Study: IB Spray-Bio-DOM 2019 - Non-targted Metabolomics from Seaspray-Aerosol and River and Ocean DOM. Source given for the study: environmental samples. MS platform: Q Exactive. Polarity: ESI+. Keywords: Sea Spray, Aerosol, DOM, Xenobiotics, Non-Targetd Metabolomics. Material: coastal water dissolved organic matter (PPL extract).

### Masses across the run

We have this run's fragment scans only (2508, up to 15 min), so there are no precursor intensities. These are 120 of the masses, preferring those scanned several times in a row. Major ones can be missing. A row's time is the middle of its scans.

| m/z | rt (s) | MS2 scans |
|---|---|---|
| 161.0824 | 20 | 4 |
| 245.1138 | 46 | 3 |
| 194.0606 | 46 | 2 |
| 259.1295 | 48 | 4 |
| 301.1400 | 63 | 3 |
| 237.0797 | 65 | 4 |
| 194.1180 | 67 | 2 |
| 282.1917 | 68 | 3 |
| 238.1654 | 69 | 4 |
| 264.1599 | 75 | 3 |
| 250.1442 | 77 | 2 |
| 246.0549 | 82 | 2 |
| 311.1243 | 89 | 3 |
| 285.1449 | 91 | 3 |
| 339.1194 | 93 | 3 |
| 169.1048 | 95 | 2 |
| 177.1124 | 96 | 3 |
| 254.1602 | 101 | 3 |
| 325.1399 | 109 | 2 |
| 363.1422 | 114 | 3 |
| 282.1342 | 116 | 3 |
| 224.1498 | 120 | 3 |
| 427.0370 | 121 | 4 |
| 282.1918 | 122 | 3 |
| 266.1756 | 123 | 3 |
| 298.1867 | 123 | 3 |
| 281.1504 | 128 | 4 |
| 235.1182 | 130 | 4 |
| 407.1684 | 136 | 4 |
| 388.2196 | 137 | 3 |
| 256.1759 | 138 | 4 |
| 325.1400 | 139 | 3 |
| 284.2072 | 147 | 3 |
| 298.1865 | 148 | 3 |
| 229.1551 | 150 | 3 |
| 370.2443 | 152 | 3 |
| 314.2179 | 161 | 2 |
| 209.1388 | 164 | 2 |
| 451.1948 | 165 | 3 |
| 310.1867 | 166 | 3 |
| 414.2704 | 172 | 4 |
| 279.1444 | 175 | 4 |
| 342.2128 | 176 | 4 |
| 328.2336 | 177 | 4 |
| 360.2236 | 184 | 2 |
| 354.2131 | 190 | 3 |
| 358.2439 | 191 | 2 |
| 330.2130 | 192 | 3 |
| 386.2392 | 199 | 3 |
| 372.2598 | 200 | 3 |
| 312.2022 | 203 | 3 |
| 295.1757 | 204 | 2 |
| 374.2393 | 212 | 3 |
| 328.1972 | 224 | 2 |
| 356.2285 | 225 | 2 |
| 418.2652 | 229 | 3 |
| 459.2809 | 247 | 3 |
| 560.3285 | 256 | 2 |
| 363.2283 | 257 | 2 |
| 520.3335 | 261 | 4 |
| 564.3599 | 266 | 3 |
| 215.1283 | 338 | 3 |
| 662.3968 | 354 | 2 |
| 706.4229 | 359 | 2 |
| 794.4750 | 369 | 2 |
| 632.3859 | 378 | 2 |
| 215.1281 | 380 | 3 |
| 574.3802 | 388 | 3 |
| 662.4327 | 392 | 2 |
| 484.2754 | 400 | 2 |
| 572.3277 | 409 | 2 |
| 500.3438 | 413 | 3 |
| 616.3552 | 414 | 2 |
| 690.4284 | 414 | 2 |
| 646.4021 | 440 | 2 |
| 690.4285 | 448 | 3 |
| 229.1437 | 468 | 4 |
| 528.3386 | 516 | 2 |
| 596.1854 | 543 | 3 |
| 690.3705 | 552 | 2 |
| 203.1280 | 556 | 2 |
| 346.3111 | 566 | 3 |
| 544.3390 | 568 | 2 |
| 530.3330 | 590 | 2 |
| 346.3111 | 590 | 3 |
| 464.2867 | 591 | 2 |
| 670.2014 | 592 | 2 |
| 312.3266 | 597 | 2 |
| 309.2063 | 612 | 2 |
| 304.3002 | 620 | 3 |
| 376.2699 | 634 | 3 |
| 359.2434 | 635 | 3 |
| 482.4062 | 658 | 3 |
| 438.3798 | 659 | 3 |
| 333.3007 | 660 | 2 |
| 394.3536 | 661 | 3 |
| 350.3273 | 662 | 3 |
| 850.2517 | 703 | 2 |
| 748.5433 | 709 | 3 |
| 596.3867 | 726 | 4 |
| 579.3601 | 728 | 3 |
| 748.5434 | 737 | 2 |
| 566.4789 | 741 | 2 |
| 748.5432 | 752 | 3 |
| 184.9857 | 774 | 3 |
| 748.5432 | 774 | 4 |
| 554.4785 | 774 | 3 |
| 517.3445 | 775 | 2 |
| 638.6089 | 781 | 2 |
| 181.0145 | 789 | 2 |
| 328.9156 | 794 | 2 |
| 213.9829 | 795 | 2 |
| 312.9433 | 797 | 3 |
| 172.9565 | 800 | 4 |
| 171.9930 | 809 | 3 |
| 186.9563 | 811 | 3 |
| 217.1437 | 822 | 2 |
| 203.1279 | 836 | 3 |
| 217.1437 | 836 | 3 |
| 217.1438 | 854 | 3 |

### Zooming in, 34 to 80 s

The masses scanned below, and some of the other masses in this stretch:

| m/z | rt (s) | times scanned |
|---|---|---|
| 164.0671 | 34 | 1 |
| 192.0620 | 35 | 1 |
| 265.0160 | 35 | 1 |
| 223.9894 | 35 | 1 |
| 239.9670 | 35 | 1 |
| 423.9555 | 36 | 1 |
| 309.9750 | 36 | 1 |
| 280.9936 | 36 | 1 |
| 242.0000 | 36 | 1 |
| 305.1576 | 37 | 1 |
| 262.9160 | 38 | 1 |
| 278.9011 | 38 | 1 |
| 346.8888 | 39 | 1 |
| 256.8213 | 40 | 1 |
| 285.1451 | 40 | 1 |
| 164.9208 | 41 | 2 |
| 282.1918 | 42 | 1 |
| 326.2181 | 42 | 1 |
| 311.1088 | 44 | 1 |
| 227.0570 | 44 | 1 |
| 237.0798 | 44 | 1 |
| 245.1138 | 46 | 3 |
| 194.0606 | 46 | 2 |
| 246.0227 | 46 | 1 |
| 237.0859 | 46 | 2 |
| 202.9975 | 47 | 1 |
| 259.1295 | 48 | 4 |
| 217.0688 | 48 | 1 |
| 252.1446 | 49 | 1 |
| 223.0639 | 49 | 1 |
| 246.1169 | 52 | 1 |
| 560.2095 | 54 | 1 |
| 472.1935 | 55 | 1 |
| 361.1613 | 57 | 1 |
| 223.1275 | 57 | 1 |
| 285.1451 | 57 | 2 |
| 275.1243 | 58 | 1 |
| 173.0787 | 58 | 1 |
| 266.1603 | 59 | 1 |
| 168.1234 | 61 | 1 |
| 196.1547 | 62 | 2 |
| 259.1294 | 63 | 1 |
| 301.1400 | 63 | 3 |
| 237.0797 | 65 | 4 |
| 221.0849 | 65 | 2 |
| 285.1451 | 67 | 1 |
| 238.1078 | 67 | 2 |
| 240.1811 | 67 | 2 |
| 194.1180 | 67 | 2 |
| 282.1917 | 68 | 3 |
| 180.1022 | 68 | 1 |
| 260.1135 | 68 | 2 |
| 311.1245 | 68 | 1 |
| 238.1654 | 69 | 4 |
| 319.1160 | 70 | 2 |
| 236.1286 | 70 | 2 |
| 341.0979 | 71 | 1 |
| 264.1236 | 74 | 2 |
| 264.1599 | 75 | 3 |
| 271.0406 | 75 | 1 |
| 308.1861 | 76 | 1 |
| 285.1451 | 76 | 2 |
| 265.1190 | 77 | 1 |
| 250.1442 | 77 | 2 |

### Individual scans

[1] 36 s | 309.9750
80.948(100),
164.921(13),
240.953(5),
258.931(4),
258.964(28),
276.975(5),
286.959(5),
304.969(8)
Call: Reads as inorganic or metal-containing ion. Confidence 0.80.

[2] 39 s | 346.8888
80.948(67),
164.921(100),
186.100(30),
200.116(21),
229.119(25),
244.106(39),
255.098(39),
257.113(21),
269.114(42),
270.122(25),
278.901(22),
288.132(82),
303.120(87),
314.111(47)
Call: Reads as inorganic or metal-containing ion. A better scan would help confirm this. Confidence 0.75.

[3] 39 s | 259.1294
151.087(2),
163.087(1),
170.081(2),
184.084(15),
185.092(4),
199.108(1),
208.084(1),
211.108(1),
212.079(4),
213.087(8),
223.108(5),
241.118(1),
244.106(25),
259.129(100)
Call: Ion C11H19N2O5+, likely [M+H]+ of C11H18N2O5; structure open. Confidence 1.00.
Chance of each structure for C11H18N2O5 [M+H]+:
  29% aplysiapalythine C, CN=C1CC(O)(CO)CC(NCC(=O)O)=C1OC
  6% COC1=C(NC=C(O)CO)CC(O)(CO)CC1=N (in silico)
  65% something else
Fragment ions:
  m/z 259.129 C11H19N2O5+ (precursor)
  m/z 244.106 C10H16N2O5+•
  m/z 241.118 C11H17N2O4+ (H2O lost)
  m/z 223.108 C11H15N2O3+ (2 H2O lost)
  m/z 213.087 C9H13N2O4+ (C2H6O lost)
  m/z 212.079 C9H12N2O4+•
  m/z 211.108 C10H15N2O3+ (CH4O2 lost)
  m/z 199.108 C9H15N2O3+ (C2H4O2 lost)
  m/z 185.092 C8H13N2O3+ (C3H6O2 lost)
  m/z 184.084 C8H12N2O3+•
  m/z 170.081 C8H12NO3+ (C3H7NO2 lost)
  m/z 163.087 C9H11N2O+
  m/z 151.087 C8H11N2O+ (C3H8O4 lost)

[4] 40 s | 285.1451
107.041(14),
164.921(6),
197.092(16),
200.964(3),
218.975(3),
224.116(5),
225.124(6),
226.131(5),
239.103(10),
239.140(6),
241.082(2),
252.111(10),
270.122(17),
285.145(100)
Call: Ion C13H21N2O5+, likely [M+H]+ of C13H20N2O5; structure open. Confidence 0.99.
Chance of each structure for C13H20N2O5 [M+H]+:
  19% Palythene, CC=CNC1=C(OC)C(=NCC(=O)O)CC(O)(CO)C1
  81% something else
Fragment ions:
  m/z 285.145 C13H21N2O5+ (precursor)
  m/z 270.122 C12H18N2O5+•
  m/z 252.111 C12H16N2O4+•
  m/z 241.082 C10H13N2O5+ (C3H8 lost)
  m/z 239.140 C12H19N2O3+ (CH2O2 lost)
  m/z 239.103 C11H15N2O4+ (C2H6O lost)
  m/z 226.131 C11H18N2O3+•
  m/z 225.124 C11H17N2O3+ (C2H4O2 lost)
  m/z 224.116 C11H16N2O3+•
  m/z 197.092 C9H13N2O3+ (C4H8O2 lost)

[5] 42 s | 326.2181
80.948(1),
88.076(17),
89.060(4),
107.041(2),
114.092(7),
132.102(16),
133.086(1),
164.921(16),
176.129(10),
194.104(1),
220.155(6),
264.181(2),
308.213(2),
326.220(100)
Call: Fragments with one fitting formula: 132.102 C6H14NO2+, 114.092 C6H12NO+, 89.060 C4H9O2+, 88.076 C4H10NO+. Possible markers: 89.060 (polyethylene glycol unit). Formula: undetermined. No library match.

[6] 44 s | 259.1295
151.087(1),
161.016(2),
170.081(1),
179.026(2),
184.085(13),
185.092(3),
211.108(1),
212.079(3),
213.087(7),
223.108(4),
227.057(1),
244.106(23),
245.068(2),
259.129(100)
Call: Ion C11H19N2O5+, likely [M+H]+ of C11H18N2O5; structure open. Confidence 0.99.
Chance of each structure for C11H18N2O5 [M+H]+:
  29% aplysiapalythine C, CN=C1CC(O)(CO)CC(NCC(=O)O)=C1OC
  6% COC1=C(NC=C(O)CO)CC(O)(CO)CC1=N (in silico)
  65% something else
Fragment ions:
  m/z 259.129 C11H19N2O5+ (precursor)
  m/z 244.106 C10H16N2O5+•
  m/z 223.108 C11H15N2O3+ (2 H2O lost)
  m/z 213.087 C9H13N2O4+ (C2H6O lost)
  m/z 212.079 C9H12N2O4+•
  m/z 211.108 C10H15N2O3+ (CH4O2 lost)
  m/z 185.092 C8H13N2O3+ (C3H6O2 lost)
  m/z 184.085 C8H12N2O3+•
  m/z 170.081 C8H12NO3+ (C3H7NO2 lost)
  m/z 151.087 C8H11N2O+ (C3H8O4 lost)

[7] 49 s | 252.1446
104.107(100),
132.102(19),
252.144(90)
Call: Ion C10H22NO6+, likely [M]+ of C10H22NO6; structure open. Confidence 0.80.
Chance of each structure for C10H22NO6 [M]+:
  20% C[N+](C)(C)CCOC(=O)C(O)C(O)C(O)CO (in silico)
  80% something else
Fragment ions:
  m/z 252.144 C10H22NO6+ (precursor)
  m/z 132.102 C6H14NO2+ (C4H8O4 lost)
  m/z 104.107 C5H14NO+ (C5H8O5 lost)

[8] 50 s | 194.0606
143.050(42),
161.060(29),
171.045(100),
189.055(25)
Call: Reads as calcium adduct ion (CaC7H12N3O+). Confidence 0.75.

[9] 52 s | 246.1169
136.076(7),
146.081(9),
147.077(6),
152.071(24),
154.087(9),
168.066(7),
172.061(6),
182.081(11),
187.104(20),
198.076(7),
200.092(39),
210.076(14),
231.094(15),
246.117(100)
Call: Tentatively Palythine, COC1=C(NCC(=O)O)CC(O)(CO)CC1=N (C10H16N2O5, [M+H]+). Confidence 0.70. Likely class: Carboxylic acids and derivatives. What was isolated is the M+1 isotope of that ion.

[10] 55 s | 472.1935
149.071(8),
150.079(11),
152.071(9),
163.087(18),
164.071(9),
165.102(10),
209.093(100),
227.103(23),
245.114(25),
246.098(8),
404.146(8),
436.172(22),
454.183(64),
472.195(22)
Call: Best ion formula, uncertain: C20H30N3O10+. Confidence 0.64.
Fragment ions:
  m/z 472.195 C20H30N3O10+ (precursor)
  m/z 454.183 C20H28N3O9+ (H2O lost)
  m/z 436.172 C20H26N3O8+ (2 H2O lost)
  m/z 404.146 C19H22N3O7+
  m/z 246.098 C10H16NO6+
  m/z 245.114 C10H17N2O5+
  m/z 227.103 C10H15N2O4+
  m/z 209.093 C10H13N2O3+
  m/z 165.102 C9H13N2O+
  m/z 164.071 C9H10NO2+
  m/z 163.087 C9H11N2O+
  m/z 152.071 C8H10NO2+
  m/z 150.079 C8H10N2O+•
  m/z 149.071 C8H9N2O+

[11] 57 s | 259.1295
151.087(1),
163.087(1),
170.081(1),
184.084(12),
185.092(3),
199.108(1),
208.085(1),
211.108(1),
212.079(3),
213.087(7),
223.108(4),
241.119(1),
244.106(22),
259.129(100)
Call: Ion C11H19N2O5+, likely [M+H]+ of C11H18N2O5; structure open. Confidence 1.00.
Chance of each structure for C11H18N2O5 [M+H]+:
  29% aplysiapalythine C, CN=C1CC(O)(CO)CC(NCC(=O)O)=C1OC
  6% COC1=C(NC=C(O)CO)CC(O)(CO)CC1=N (in silico)
  65% something else
Fragment ions:
  m/z 259.129 C11H19N2O5+ (precursor)
  m/z 244.106 C10H16N2O5+•
  m/z 241.119 C11H17N2O4+ (H2O lost)
  m/z 223.108 C11H15N2O3+ (2 H2O lost)
  m/z 213.087 C9H13N2O4+ (C2H6O lost)
  m/z 212.079 C9H12N2O4+•
  m/z 211.108 C10H15N2O3+ (CH4O2 lost)
  m/z 199.108 C9H15N2O3+ (C2H4O2 lost)
  m/z 185.092 C8H13N2O3+ (C3H6O2 lost)
  m/z 184.084 C8H12N2O3+•
  m/z 170.081 C8H12NO3+ (C3H7NO2 lost)
  m/z 163.087 C9H11N2O+
  m/z 151.087 C8H11N2O+ (C3H8O4 lost)

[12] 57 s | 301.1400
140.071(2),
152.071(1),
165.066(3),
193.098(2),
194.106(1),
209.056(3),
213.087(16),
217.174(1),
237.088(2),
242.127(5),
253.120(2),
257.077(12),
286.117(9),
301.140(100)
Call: Ion C13H21N2O6+, likely [M+H]+ of C13H20N2O6; structure open. Confidence 0.96.
Fragment ions:
  m/z 301.140 C13H21N2O6+ (precursor)
  m/z 286.117 C12H18N2O6+•
  m/z 257.077 C10H13N2O6+ (C3H8 lost)
  m/z 242.127 C11H18N2O4+•
  m/z 237.088 C11H13N2O4+
  m/z 213.087 C9H13N2O4+ (C4H8O2 lost)
  m/z 193.098 C10H13N2O2+ (C3H8O4 lost)
  m/z 165.066 C8H9N2O2+ (C5H12O4 lost)
  m/z 152.071 C8H10NO2+ (C5H11NO4 lost)
  m/z 140.071 C7H10NO2+ (C6H11NO4 lost)

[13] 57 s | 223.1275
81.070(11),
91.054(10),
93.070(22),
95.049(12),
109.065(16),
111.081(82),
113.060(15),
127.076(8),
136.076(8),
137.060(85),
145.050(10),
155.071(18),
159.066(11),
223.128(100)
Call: Fragments with one fitting formula: 93.070 C7H9+, 91.054 C7H7+, 81.070 C6H9+. Formula: undetermined. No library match.

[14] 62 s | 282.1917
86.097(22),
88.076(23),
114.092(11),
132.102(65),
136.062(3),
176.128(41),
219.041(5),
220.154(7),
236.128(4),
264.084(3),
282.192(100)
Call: Composition C12H28NO6+; not identified further. Confidence 0.99.
Fragment ions:
  m/z 282.192 C12H28NO6+ (precursor)
  m/z 220.154 C10H22NO4+ (C2H6O2 lost)
  m/z 176.128 C8H18NO3+ (C4H10O3 lost)
  m/z 132.102 C6H14NO2+ (C6H14O4 lost)
  m/z 114.092 C6H12NO+
  m/z 88.076 C4H10NO+ (C8H18O5 lost)
  m/z 86.097 C5H12N+ (C7H16O6 lost)

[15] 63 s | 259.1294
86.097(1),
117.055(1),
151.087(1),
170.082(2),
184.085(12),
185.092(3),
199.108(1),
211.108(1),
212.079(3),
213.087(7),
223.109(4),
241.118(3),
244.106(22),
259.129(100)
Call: Ion C11H19N2O5+, likely [M+H]+ of C11H18N2O5; structure open. Confidence 0.98.
Chance of each structure for C11H18N2O5 [M+H]+:
  29% aplysiapalythine C, CN=C1CC(O)(CO)CC(NCC(=O)O)=C1OC
  6% COC1=C(NC=C(O)CO)CC(O)(CO)CC1=N (in silico)
  65% something else
Fragment ions:
  m/z 259.129 C11H19N2O5+ (precursor)
  m/z 244.106 C10H16N2O5+•
  m/z 241.118 C11H17N2O4+ (H2O lost)
  m/z 223.109 C11H15N2O3+ (2 H2O lost)
  m/z 213.087 C9H13N2O4+ (C2H6O lost)
  m/z 212.079 C9H12N2O4+•
  m/z 211.108 C10H15N2O3+ (CH4O2 lost)
  m/z 199.108 C9H15N2O3+ (C2H4O2 lost)
  m/z 185.092 C8H13N2O3+ (C3H6O2 lost)
  m/z 184.085 C8H12N2O3+•
  m/z 170.082 C8H12NO3+ (C3H7NO2 lost)
  m/z 151.087 C8H11N2O+ (C3H8O4 lost)
  m/z 117.055 C5H9O3+ (C6H10N2O2 lost)
  m/z 86.097 C5H12N+ (C6H7NO5 lost)

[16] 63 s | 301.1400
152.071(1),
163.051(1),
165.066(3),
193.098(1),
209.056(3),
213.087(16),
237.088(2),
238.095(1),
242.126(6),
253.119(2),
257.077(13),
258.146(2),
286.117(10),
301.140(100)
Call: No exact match. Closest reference: a known compound, CCC=NC1=C(OC)C(=NCC(=O)O)CC(O)(CO)C1 ([M+H]+ 285.1445), shifted by +15.9949 (+O). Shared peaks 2, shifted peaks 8. That gives C13H20N2O6 ([M+H]+). The scaffold is a hypothesis.
Fragment ions:
  m/z 301.140 C13H21N2O6+ (precursor)
  m/z 286.117 C12H18N2O6+•
  m/z 257.077 C10H13N2O6+ (C3H8 lost)
  m/z 242.126 C11H18N2O4+•
  m/z 213.087 C9H13N2O4+ (C4H8O2 lost)
  m/z 193.098 C10H13N2O2+ (C3H8O4 lost)

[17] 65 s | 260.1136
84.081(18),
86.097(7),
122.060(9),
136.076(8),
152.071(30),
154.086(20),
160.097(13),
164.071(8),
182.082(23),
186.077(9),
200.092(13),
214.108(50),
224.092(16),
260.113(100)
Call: Ion C11H18NO6+, likely [M+H]+ of C11H17NO6; structure open. Confidence 0.94. Likely class: Carboxylic acids and derivatives.
Fragment ions:
  m/z 260.113 C11H18NO6+ (precursor)
  m/z 224.092 C11H14NO4+ (2 H2O lost)
  m/z 214.108 C10H16NO4+ (CH2O2 lost)
  m/z 200.092 C9H14NO4+ (C2H4O2 lost)
  m/z 186.077 C8H12NO4+ (C3H6O2 lost)
  m/z 182.082 C9H12NO3+ (C2H6O3 lost)
  m/z 164.071 C9H10NO2+
  m/z 160.097 C7H14NO3+ (C4H4O3 lost)
  m/z 154.086 C8H12NO2+ (C3H6O4 lost)
  m/z 152.071 C8H10NO2+ (C3H8O4 lost)
  m/z 136.076 C8H10NO+ (C3H8O5 lost)
  m/z 122.060 C7H8NO+ (C4H10O5 lost)
  m/z 86.097 C5H12N+ (C6H6O6 lost)
  m/z 84.081 C5H10N+ (C6H8O6 lost)

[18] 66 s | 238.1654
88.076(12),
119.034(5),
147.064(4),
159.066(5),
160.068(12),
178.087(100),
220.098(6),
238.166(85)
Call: Composition C10H24NO5+; not identified further. A better scan would help confirm this.

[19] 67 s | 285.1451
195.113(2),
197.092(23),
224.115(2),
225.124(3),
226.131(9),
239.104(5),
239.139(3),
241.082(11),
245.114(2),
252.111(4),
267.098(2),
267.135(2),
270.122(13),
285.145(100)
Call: Level 3: C13H20N2O5 | [M+H]+ | Palythene or isomer | CC=CNC1=C(OC)C(=NCC(=O)O)CC(O)(CO)C1 Could also be CCC=NC1=C(OC)C(=NCC(=O)O)CC(O)(CO)C1.
Fragment ions:
  m/z 285.145 C13H21N2O5+ (precursor)
  m/z 270.122 C12H18N2O5+•
  m/z 267.135 C13H19N2O4+ (H2O lost)
  m/z 241.082 C10H13N2O5+ (C3H8 lost)
  m/z 239.104 C11H15N2O4+ (C2H6O lost)
  m/z 226.131 C11H18N2O3+•
  m/z 197.092 C9H13N2O3+ (C4H8O2 lost)
  m/z 195.113 C10H15N2O2+ (C3H6O3 lost)

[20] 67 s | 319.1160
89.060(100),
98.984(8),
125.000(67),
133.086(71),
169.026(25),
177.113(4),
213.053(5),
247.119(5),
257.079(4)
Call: Fragments with one fitting formula: 89.060 C4H9O2+. Possible markers: 89.060 (polyethylene glycol unit). Ranked ion formulas (unconfirmed): C10H24O9P+, score 0.17. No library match.

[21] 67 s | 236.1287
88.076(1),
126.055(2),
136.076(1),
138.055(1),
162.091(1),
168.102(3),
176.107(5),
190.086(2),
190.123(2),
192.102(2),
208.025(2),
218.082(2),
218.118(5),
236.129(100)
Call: Composition C13H18NO3+; not identified further. Confidence 1.00.
Fragment ions:
  m/z 236.129 C13H18NO3+ (precursor)
  m/z 218.118 C13H16NO2+ (H2O lost)
  m/z 192.102 C11H14NO2+ (C2H4O lost)
  m/z 190.123 C12H16NO+ (CH2O2 lost)
  m/z 190.086 C11H12NO2+ (C2H6O lost)
  m/z 176.107 C11H14NO+ (C2H4O2 lost)
  m/z 168.102 C9H14NO2+ (C4H4O lost)
  m/z 162.091 C10H12NO+ (C3H6O2 lost)
  m/z 138.055 C7H8NO2+ (C6H10O lost)
  m/z 136.076 C8H10NO+ (C5H8O2 lost)
  m/z 126.055 C6H8NO2+ (C7H10O lost)
  m/z 88.076 C4H10NO+ (C9H8O2 lost)

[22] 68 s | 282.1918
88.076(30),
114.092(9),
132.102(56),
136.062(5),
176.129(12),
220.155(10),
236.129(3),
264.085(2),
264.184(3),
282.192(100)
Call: Ion C12H28NO6+, likely [M+H]+ of C12H27NO6; structure open. Confidence 0.98.
Fragment ions:
  m/z 282.192 C12H28NO6+ (precursor)
  m/z 220.155 C10H22NO4+ (C2H6O2 lost)
  m/z 176.129 C8H18NO3+ (C4H10O3 lost)
  m/z 132.102 C6H14NO2+ (C6H14O4 lost)
  m/z 114.092 C6H12NO+
  m/z 88.076 C4H10NO+ (C8H18O5 lost)

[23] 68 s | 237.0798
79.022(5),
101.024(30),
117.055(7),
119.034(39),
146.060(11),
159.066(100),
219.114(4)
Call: Ranked ion formulas (unconfirmed): C9H17O5S+, score 0.50. Top candidate: [M+H]+ of C9H16O5S. Under C9H17O5S+: assigned ions: 159.066 C7H11O4+, 119.034 C4H7O4+, 117.055 C5H9O3+, 101.024 C4H5O3+, 79.022 C2H7OS+. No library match.

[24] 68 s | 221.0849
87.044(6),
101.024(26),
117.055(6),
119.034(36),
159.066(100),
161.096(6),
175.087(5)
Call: Best ion formula, uncertain: C9H17O4S+. Confidence 0.67.
Chance of each structure for C9H17O4S [M]+:
  10% COC(=O)CC(=O)OCCC[S+](C)C (in silico)
  3% C[S+](C)CCCOC(=O)CCC(=O)O (in silico)
  87% something else
Fragment ions:
  m/z 159.066 C7H11O4+ (C2H6S lost)
  m/z 119.034 C4H7O4+ (C5H10S lost)
  m/z 117.055 C5H9O3+ (C4H8OS lost)
  m/z 101.024 C4H5O3+ (C5H12OS lost)
  m/z 87.044 C4H7O2+ (C5H10O2S lost)

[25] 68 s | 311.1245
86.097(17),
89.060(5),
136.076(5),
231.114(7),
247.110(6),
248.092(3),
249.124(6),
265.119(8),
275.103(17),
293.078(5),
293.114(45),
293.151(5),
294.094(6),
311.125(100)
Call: Ion C14H19N2O6+, likely [M+H]+ of C14H18N2O6; structure open. Confidence 0.85.
Fragment ions:
  m/z 311.125 C14H19N2O6+ (precursor)
  m/z 293.114 C14H17N2O5+ (H2O lost)
  m/z 275.103 C14H15N2O4+ (2 H2O lost)
  m/z 265.119 C13H17N2O4+ (CH2O2 lost)
  m/z 249.124 C13H17N2O3+ (CH2O3 lost)
  m/z 248.092 C13H14NO4+ (CH5NO2 lost)
  m/z 231.114 C13H15N2O2+ (CH4O4 lost)
  m/z 136.076 C8H10NO+ (C6H9NO5 lost)
  m/z 89.060 C4H9O2+
  m/z 86.097 C5H12N+

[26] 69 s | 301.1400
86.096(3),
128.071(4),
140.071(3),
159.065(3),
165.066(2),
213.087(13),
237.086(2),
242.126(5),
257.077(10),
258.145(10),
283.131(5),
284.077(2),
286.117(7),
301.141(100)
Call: Ion C13H21N2O6+, likely [M+H]+ of C13H20N2O6; structure open. Confidence 0.78.
Fragment ions:
  m/z 301.141 C13H21N2O6+ (precursor)
  m/z 286.117 C12H18N2O6+•
  m/z 257.077 C10H13N2O6+ (C3H8 lost)
  m/z 242.126 C11H18N2O4+•
  m/z 213.087 C9H13N2O4+ (C4H8O2 lost)
  m/z 165.066 C8H9N2O2+ (C5H12O4 lost)
  m/z 159.065 C7H11O4+ (C6H10N2O2 lost)
  m/z 140.071 C7H10NO2+ (C6H11NO4 lost)
  m/z 128.071 C6H10NO2+ (C7H11NO4 lost)
  m/z 86.096 C5H12N+

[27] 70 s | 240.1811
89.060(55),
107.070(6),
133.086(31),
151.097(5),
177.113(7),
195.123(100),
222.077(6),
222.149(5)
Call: Ion C10H26NO5+, likely [M+NH4]+ of C10H22O5; structure open. Confidence 0.94.
Chance of each structure for C10H22O5 [M+NH4]+:
  43% 3,6,9,12-Tetraoxatetradecan-1-ol, CCOCCOCCOCCOCCO
  57% something else
Fragment ions:
  m/z 195.123 C8H19O5+ (C2H7N lost)
  m/z 177.113 C8H17O4+
  m/z 151.097 C6H15O4+ (C4H11NO lost)
  m/z 107.070 C4H11O3+ (C6H15NO2 lost)
  m/z 89.060 C4H9O2+

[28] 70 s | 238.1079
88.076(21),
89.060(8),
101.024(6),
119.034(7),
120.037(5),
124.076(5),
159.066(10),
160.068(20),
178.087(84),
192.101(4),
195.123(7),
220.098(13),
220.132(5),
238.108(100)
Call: Ion C12H16NO4+, likely [M+H]+ of C12H15NO4; structure open. Confidence 0.86.
Fragment ions:
  m/z 238.108 C12H16NO4+ (precursor)
  m/z 220.098 C12H14NO3+ (H2O lost)
  m/z 192.101 C11H14NO2+ (CH2O2 lost)
  m/z 178.087 C10H12NO2+ (C2H4O2 lost)
  m/z 159.066 C7H11O4+ (C5H5N lost)
  m/z 124.076 C7H10NO+ (C5H6O3 lost)
  m/z 119.034 C4H7O4+ (C8H9N lost)
  m/z 101.024 C4H5O3+ (C8H11NO lost)
  m/z 89.060 C4H9O2+ (C8H7NO2 lost)
  m/z 88.076 C4H10NO+ (C8H6O3 lost)

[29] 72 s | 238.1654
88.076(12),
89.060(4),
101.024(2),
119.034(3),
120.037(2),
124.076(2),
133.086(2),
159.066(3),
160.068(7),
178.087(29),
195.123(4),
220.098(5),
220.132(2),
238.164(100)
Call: Fragments with one fitting formula: 89.060 C4H9O2+, 88.076 C4H10NO+. Formula: undetermined. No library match.

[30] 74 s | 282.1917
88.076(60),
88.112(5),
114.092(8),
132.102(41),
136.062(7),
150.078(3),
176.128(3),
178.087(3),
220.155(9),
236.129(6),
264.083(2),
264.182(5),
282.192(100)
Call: Ion C12H28NO6+, likely [M+H]+ of C12H27NO6; structure open. Confidence 0.98.
Chance of each structure for C12H27NO6 [M+H]+:
  10% OCCNCCOCCOCCOCCOCCO
  90% something else
Fragment ions:
  m/z 282.192 C12H28NO6+ (precursor)
  m/z 220.155 C10H22NO4+ (C2H6O2 lost)
  m/z 176.128 C8H18NO3+ (C4H10O3 lost)
  m/z 132.102 C6H14NO2+ (C6H14O4 lost)
  m/z 114.092 C6H12NO+
  m/z 88.112 C5H14N+ (C7H14O6 lost)
  m/z 88.076 C4H10NO+ (C8H18O5 lost)

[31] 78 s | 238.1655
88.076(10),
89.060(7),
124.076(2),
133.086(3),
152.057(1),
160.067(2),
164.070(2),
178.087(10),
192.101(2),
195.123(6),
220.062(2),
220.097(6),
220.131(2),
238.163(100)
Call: Fragments with one fitting formula: 89.060 C4H9O2+, 88.076 C4H10NO+. Possible markers: 89.060 (polyethylene glycol unit). Formula: undetermined. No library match.

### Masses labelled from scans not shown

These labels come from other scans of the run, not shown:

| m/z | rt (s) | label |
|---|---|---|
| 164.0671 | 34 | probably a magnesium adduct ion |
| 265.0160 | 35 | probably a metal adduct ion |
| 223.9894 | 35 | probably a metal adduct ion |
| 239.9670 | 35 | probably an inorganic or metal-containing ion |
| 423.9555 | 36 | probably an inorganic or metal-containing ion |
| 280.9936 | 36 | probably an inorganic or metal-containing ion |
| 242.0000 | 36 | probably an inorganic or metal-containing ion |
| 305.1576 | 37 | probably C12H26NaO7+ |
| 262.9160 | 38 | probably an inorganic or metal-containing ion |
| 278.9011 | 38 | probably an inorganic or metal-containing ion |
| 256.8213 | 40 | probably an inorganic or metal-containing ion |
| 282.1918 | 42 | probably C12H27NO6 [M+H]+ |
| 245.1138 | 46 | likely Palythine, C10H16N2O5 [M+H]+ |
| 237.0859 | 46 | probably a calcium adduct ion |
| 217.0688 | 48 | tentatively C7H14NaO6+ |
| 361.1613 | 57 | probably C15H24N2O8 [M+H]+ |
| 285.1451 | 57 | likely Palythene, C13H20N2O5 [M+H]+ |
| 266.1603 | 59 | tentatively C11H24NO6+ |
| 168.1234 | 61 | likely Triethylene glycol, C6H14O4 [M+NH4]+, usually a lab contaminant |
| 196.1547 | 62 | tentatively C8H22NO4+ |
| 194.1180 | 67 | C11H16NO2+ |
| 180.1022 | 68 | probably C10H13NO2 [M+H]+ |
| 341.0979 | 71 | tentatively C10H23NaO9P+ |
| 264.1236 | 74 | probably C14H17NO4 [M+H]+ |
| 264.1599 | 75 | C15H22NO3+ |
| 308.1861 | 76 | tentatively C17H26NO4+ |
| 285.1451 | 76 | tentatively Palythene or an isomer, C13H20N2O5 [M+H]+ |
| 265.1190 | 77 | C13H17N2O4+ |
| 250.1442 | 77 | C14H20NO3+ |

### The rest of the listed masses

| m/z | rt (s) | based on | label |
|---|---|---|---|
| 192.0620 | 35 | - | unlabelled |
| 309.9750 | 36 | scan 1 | probably an inorganic or metal-containing ion |
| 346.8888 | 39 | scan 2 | probably an inorganic or metal-containing ion |
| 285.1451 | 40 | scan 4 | probably C13H20N2O5 [M+H]+ |
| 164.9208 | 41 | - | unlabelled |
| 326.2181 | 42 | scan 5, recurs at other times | unlabelled (perhaps background, or a peak's tail) |
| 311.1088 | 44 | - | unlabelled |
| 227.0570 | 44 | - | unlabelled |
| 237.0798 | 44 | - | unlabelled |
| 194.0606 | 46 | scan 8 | probably a calcium adduct ion |
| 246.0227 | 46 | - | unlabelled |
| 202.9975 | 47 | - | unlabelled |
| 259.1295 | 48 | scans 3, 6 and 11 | probably C11H18N2O5 [M+H]+ |
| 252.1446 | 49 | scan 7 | probably C10H22NO6 [M]+ |
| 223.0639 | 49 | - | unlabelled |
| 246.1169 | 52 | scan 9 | perhaps an isotope peak of C10H17N2O5+ |
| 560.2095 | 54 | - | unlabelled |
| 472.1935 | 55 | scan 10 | tentatively C20H30N3O10+ |
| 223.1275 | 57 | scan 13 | unlabelled |
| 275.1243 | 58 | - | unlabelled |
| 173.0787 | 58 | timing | probably [M+Na]+ of the molecule that gives 168.1234 (likely Triethylene glycol), usually a lab contaminant |
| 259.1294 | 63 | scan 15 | probably C11H18N2O5 [M+H]+ |
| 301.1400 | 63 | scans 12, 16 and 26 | probably C13H20N2O6 [M+H]+ |
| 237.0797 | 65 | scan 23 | unlabelled |
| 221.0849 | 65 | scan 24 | tentatively C9H17O4S+ |
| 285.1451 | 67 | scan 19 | tentatively Palythene or an isomer, C13H20N2O5 [M+H]+ |
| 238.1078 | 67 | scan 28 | probably C12H15NO4 [M+H]+ |
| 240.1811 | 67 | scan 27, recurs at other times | probably C10H22O5 [M+NH4]+ (perhaps background, or a peak's tail) |
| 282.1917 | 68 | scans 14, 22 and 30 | probably C12H27NO6 [M+H]+ |
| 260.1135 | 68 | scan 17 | probably C11H17NO6 [M+H]+ |
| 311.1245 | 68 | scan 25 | probably C14H18N2O6 [M+H]+ |
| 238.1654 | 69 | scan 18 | probably C10H24NO5+ |
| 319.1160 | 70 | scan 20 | unlabelled |
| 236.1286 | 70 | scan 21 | C13H18NO3+ |
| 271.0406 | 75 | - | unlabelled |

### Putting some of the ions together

- At 61 s, 2 masses probably come from one molecule, likely Triethylene glycol (C6H14O4), usually a lab contaminant: 168.1234 [M+NH4]+ and 173.0787 [M+Na]+.